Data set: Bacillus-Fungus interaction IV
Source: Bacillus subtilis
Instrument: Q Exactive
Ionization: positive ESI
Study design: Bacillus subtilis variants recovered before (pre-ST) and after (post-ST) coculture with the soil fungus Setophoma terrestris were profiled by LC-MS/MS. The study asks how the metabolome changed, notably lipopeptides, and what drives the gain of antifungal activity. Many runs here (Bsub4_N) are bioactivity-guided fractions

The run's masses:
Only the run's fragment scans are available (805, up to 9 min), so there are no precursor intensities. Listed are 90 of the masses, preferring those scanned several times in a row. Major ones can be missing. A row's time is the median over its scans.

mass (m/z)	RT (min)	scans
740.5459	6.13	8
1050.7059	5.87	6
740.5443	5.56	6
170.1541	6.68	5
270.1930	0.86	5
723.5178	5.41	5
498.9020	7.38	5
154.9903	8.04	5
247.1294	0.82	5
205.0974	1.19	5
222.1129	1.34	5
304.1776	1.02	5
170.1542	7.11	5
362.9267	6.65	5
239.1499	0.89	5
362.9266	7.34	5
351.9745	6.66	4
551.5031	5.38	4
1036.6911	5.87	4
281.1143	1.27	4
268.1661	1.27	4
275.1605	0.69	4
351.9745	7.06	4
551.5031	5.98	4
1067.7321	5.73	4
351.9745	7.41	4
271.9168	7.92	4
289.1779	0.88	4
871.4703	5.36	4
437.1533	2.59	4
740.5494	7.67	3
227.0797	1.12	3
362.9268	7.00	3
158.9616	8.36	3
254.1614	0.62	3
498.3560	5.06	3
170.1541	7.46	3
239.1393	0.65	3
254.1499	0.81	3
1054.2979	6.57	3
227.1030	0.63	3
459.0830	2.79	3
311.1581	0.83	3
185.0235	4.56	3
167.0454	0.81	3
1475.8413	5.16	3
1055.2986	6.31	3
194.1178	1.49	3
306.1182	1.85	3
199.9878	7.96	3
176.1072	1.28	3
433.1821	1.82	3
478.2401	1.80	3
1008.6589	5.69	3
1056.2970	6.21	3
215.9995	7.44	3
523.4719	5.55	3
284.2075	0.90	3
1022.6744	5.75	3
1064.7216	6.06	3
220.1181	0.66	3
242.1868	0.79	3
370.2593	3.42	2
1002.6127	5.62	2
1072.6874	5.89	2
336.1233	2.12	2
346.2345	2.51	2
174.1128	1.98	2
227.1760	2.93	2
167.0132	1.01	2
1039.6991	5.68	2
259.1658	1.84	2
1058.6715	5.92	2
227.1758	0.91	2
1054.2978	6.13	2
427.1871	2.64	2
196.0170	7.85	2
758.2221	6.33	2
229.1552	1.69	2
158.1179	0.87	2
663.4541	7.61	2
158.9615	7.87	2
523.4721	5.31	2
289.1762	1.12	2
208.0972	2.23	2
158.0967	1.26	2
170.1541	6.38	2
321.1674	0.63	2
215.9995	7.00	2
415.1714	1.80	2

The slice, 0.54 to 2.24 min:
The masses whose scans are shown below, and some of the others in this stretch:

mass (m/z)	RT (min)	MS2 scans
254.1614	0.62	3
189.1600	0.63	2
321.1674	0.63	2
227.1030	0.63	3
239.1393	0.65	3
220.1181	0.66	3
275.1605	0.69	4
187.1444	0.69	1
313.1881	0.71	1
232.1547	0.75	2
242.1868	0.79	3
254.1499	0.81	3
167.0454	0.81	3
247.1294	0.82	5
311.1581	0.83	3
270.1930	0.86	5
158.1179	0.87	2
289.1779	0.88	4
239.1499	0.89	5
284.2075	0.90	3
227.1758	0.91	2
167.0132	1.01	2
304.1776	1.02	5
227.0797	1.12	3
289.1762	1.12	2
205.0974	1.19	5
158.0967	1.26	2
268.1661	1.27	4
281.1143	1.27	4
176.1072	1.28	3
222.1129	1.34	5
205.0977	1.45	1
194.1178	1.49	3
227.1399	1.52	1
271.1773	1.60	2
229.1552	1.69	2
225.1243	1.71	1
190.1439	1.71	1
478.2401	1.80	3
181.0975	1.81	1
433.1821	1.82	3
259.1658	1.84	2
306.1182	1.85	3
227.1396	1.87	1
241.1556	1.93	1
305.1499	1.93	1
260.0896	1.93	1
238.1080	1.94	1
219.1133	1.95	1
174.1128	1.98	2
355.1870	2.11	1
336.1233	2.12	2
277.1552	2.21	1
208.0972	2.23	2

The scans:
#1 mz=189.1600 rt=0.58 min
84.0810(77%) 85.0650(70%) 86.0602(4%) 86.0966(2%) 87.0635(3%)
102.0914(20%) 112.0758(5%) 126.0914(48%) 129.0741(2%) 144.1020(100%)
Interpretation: Ion formula C9H21N2O2+; adduct and structure open.
Structure candidates for C9H17NO2 [M+NH4]+, most likely first:
- N-(4-oxopentyl)butanamide, CCCC(=O)NCCCC(C)=O (0.45)
- none of these (0.55)

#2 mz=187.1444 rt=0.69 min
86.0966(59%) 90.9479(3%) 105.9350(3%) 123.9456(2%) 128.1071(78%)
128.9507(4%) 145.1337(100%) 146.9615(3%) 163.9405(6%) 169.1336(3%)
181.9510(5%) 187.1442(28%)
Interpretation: N-(5-acetamidopentyl)acetamide, C9H18N2O2, [M+H]+, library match (level 2). SMILES C(CCCNC(C)=O)CNC(C)=O Stereochemistry is not determined.

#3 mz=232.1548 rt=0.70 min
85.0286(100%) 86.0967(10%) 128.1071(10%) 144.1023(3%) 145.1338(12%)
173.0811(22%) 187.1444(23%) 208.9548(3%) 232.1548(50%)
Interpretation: Assigned product ions: 173.0811 C8H13O4+, 85.0286 C4H5O2+. [M+H]+ of CAR 4:0, C11H21NO4 (rule-based lipid annotation). The spectrum gives chain length, not branching or attachment site.

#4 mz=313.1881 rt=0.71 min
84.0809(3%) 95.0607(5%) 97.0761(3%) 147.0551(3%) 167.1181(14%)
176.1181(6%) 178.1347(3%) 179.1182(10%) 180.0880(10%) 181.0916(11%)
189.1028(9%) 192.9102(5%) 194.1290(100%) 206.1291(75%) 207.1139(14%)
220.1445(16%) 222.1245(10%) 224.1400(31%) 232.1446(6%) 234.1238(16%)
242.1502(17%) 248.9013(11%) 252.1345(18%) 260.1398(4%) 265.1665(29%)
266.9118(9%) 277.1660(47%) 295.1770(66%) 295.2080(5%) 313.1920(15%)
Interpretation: Assigned product ions: 206.1291 C11H16N3O+, 194.1290 C10H16N3O+. C14H25N4O4+; most likely C14H24N4O4 as [M+H]+. No structure assigned.

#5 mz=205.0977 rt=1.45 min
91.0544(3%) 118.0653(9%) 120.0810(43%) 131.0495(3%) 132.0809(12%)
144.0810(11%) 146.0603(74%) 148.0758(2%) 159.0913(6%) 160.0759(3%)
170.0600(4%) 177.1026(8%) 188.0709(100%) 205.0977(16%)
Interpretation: Assigned product ions: 188.0709 C11H10NO2+, 146.0603 C9H8NO+, 132.0809 C9H10N+, 120.0810 C8H10N+. Ion formula C11H13N2O2+; adduct and structure open.
Structure candidates for C11H12N2O2 [M+H]+, most likely first:
- O=C1CNC(=O)C(Cc2ccccc2)N1 (0.25)
- none of these (0.75)

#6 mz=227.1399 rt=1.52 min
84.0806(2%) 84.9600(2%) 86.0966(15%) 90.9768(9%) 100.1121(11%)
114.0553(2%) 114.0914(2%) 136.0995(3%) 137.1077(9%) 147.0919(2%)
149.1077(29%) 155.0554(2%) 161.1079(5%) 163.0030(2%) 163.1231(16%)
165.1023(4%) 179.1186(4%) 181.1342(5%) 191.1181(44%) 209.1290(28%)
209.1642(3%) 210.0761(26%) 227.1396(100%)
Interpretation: C11H19N2O3+; most likely C11H18N2O3 as [M+H]+. No structure assigned.

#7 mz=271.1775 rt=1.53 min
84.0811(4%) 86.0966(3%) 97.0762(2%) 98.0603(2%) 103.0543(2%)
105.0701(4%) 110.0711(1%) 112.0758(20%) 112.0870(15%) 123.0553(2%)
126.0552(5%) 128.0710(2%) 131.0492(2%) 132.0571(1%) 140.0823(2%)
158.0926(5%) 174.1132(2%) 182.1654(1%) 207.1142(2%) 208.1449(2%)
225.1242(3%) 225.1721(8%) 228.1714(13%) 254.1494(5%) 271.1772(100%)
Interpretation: Fragment formulas: 228.1714 C11H22N3O2+, 225.1721 C11H21N4O+, 112.0870 C5H10N3+, 112.0758 C6H10NO+. Ion formula probably C12H23N4O3+.

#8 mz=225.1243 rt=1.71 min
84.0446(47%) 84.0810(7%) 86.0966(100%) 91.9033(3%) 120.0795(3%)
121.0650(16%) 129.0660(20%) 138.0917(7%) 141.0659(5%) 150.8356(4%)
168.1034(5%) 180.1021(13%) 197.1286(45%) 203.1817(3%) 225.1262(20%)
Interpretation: Assigned ions: 197.1286 C10H17N2O2+, 180.1021 C10H14NO2+, 129.0660 C5H9N2O2+, 121.0650 C8H9O+, 86.0966 C5H12N+, 84.0446 C4H6NO+. Ion formula C11H17N2O3+; adduct and structure open.
Structure candidates, most likely first:
- Pyroglutamylleucine, CC(C)CC(NC(=O)C1CCC(=O)N1)C(=O)O as [M+H-H2O]+ (0.14)
- CC(C)CC1NC(=O)C(CCC(=O)O)NC1=O as [M+H-H2O]+ (0.13)
- CC(C)CC1NC(=O)C2CC(=O)CN2C1=O as [M+H]+ (in silico) (0.03)
- none of these (0.70)

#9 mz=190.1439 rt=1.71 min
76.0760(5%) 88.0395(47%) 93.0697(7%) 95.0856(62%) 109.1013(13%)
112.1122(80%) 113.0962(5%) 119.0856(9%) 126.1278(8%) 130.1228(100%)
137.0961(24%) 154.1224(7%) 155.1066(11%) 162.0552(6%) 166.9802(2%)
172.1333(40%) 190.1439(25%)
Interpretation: Assigned ions: 172.1333 C9H18NO2+, 137.0961 C9H13O+, 130.1228 C7H16NO+, 112.1122 C7H14N+, 95.0856 C7H11+, 88.0395 C3H6NO2+. C9H20NO3+; most likely C9H19NO3 as [M+H]+. No structure assigned.
Structure candidates for C9H19NO3 [M+H]+, most likely first:
- CCCCCC(O)C(N)CC(=O)O (in silico) (0.19)
- CCCCC(O)CC(N)CC(=O)O (in silico) (0.03)
- none of these (0.78)

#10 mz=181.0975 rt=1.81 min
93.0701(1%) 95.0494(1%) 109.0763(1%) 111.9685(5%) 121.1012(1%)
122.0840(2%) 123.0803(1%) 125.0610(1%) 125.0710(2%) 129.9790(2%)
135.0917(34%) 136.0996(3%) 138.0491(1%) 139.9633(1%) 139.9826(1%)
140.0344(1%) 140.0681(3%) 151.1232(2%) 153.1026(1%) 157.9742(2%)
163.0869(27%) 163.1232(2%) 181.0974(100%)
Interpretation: Ion formula C9H13N2O2+; adduct and structure open.

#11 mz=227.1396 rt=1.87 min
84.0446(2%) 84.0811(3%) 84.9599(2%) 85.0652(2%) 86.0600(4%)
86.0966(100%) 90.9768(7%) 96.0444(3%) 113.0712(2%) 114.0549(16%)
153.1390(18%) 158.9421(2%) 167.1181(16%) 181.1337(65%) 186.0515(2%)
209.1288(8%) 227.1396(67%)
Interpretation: C11H19N2O3+; most likely C11H18N2O3 as [M+H]+. No structure assigned.
Structure candidates for C11H18N2O3 [M+H]+, most likely first:
- CC(C)CC1NC(=O)C2C(O)CCN2C1=O (0.27)
- cyclo(L-Leu-L-4-Hyp), CC(C)CC1NC(=O)C2CC(O)CN2C1=O (0.12)
- cyclo(2-Hydroxy-Pro-Leu), CC(C)CC1NC(=O)C2(O)CCCN2C1=O (0.09)
- CCC(C)C1NC(=O)C2C(O)CCN2C1=O (0.06)
- CC(C)CC1N=C(O)C2CCC(O)N2C1=O (0.06)
- none of these (0.40)

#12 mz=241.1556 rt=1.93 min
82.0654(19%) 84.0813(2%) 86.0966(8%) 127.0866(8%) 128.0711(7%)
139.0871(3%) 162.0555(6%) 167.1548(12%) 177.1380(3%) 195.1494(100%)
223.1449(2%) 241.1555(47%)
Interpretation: Fragments: 195.1494 C11H19N2O+, 167.1548 C10H19N2+, 128.0711 C6H10NO2+, 127.0866 C6H11N2O+, 86.0966 C5H12N+, 82.0654 C5H8N+. Ion formula C12H21N2O3+; adduct and structure open.

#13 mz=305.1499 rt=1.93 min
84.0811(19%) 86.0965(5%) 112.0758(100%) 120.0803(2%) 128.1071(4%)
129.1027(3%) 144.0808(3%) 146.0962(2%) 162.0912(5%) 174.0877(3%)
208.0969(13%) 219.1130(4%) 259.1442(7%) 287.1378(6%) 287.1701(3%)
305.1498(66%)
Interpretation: Fragment formulas: 287.1378 C16H19N2O3+, 259.1442 C15H19N2O2+, 208.0969 C11H14NO3+, 162.0912 C10H12NO+, 112.0758 C6H10NO+, 84.0811 C5H10N+. C16H21N2O4+; most likely C16H20N2O4 as [M+H]+. No structure assigned. Likely class: Carboxylic acids and derivatives.
Structure candidates for C16H20N2O4 [M+H]+, most likely first:
- CC(=O)N1CCCC1C(=O)NC(Cc1ccccc1)C(=O)O (0.22)
- CC(=O)NC(Cc1ccccc1)C(=O)N1CCCC1C(=O)O (0.04)
- none of these (0.74)

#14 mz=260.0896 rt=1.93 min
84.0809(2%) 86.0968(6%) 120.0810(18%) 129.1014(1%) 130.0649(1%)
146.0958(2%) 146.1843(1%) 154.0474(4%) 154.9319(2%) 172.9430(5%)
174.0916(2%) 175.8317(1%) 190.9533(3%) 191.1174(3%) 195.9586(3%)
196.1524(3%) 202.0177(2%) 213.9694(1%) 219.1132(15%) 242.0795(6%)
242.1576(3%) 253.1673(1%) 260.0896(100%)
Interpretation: Ion formula C12H15NNaO4+; adduct and structure open. Another ion of the same compound would help confirm this.

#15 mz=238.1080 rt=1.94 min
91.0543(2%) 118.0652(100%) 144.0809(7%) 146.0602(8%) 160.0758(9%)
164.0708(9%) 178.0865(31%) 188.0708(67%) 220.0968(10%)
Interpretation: C12H16NO4+; most likely C12H15NO4 as [M+H]+. No structure assigned.
Structure candidates for C12H15NO4 [M+H]+, most likely first:
- methyl 2-acetamido-3-hydroxy-3-phenylpropanoate, COC(=O)C(NC(C)=O)C(O)c1ccccc1 (0.12)
- none of these (0.88)

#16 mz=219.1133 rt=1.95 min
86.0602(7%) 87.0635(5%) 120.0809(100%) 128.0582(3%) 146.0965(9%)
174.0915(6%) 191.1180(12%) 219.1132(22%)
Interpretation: Ion formula C12H15N2O2+; adduct and structure open.

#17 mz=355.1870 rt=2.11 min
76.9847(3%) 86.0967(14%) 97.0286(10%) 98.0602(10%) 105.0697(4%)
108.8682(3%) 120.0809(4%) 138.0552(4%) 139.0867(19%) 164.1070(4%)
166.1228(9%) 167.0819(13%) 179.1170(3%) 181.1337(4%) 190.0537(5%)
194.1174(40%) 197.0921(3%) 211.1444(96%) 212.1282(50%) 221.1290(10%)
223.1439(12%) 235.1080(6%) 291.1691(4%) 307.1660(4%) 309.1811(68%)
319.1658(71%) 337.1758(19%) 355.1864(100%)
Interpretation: Assigned ions: 319.1658 C17H23N2O4+, 211.1444 C11H19N2O2+. C17H27N2O6+; most likely C17H26N2O6 as [M+H]+. No structure assigned.
Structure candidates for C17H26N2O6 [M+H]+, most likely first:
- CC(C)CC1C(=O)N2CCCC2C2(O)OC(C(=O)O)(C(C)C)C(=O)N12 (0.27)
- none of these (0.73)

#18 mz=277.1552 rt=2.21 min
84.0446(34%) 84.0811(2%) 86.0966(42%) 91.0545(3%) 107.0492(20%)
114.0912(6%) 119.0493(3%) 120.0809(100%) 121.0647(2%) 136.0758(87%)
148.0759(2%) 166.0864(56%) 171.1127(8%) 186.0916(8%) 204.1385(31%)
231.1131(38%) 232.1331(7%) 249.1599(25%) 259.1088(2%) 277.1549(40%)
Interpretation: Ion formula C15H21N2O3+; adduct and structure open.
Structure candidates, most likely first:
- Cyclo(Tyr-Leu), CC(C)CC1NC(=O)C(Cc2ccc(O)cc2)NC1=O as [M+H]+ (0.22)
- CCC(C)C1NC(=O)C(Cc2ccc(O)cc2)NC1=O as [M+H]+ (0.21)
- H-Leu-Tyr-OH, CC(C)CC(N)C(=O)NC(Cc1ccc(O)cc1)C(=O)O as [M+H-H2O]+ (0.03)
- none of these (0.54)

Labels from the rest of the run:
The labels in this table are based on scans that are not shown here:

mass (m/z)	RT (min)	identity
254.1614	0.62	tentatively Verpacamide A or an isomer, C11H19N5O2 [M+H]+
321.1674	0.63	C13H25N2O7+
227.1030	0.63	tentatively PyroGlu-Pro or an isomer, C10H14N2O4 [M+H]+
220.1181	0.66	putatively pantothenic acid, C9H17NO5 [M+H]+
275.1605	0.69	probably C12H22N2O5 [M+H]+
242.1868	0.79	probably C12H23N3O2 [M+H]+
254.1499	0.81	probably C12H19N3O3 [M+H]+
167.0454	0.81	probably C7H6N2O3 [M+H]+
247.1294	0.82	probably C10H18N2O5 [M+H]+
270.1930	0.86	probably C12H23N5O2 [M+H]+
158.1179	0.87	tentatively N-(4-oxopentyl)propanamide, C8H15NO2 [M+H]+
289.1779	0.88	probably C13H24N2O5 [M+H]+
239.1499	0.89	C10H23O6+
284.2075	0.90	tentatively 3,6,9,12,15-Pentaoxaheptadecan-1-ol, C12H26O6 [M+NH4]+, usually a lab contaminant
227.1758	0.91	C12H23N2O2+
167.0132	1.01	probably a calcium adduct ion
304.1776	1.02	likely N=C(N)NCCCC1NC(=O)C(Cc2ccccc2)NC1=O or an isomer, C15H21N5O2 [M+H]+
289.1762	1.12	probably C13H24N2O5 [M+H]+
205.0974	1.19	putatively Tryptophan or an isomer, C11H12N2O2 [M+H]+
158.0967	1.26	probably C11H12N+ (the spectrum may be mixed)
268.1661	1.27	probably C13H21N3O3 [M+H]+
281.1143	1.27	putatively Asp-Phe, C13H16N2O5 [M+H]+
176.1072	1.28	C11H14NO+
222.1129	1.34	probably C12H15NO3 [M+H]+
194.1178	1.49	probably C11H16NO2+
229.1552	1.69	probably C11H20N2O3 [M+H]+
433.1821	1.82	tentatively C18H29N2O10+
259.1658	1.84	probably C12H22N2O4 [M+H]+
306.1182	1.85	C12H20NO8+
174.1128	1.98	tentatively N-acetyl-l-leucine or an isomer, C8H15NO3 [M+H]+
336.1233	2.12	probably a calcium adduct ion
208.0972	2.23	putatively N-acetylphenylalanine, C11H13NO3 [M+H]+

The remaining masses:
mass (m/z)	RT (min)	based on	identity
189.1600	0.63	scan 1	C9H21N2O2+
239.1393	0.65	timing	probably [M+H-2H2O]+ of the molecule that gives 275.1605 (C12H22N2O5)
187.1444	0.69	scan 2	putatively N-(5-acetamidopentyl)acetamide, C9H18N2O2 [M+H]+
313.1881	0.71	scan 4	probably C14H24N4O4 [M+H]+
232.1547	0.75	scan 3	CAR 4:0, C11H21NO4 [M+H]+
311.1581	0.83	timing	probably [M+Na]+ of the molecule that gives 289.1779 (C13H24N2O5)
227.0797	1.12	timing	probably [M+Na]+ of the molecule that gives 205.0974 (putatively Tryptophan or an isomer)
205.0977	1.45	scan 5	C11H13N2O2+
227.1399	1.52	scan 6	probably C11H18N2O3 [M+H]+
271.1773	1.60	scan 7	tentatively C12H23N4O3+
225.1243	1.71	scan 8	C11H17N2O3+
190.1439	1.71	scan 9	probably C9H19NO3 [M+H]+
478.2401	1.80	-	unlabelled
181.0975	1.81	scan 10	C9H13N2O2+
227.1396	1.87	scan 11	probably C11H18N2O3 [M+H]+
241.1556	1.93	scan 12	C12H21N2O3+
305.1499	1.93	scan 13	probably C16H20N2O4 [M+H]+
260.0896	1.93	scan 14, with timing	probably [M+Na]+ of the molecule that gives 238.1080 (C12H15NO4)
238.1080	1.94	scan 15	probably C12H15NO4 [M+H]+
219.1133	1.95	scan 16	C12H15N2O2+
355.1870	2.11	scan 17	probably C17H26N2O6 [M+H]+
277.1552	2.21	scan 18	C15H21N2O3+

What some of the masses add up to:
- At 0.69 min, 2 masses probably come from one molecule, C12H22N2O5: 275.1605 [M+H]+ and 239.1393 [M+H-2H2O]+.
- At 0.88 min, 2 masses probably come from one molecule, C13H24N2O5: 289.1779 [M+H]+ and 311.1581 [M+Na]+.
- At 1.19 min, 2 masses probably come from one molecule, putatively Tryptophan or an isomer (C11H12N2O2): 205.0974 [M+H]+ and 227.0797 [M+Na]+.
- At 1.94 min, 2 masses probably come from one molecule, C12H15NO4: 238.1080 [M+H]+ and 260.0896 [M+Na]+.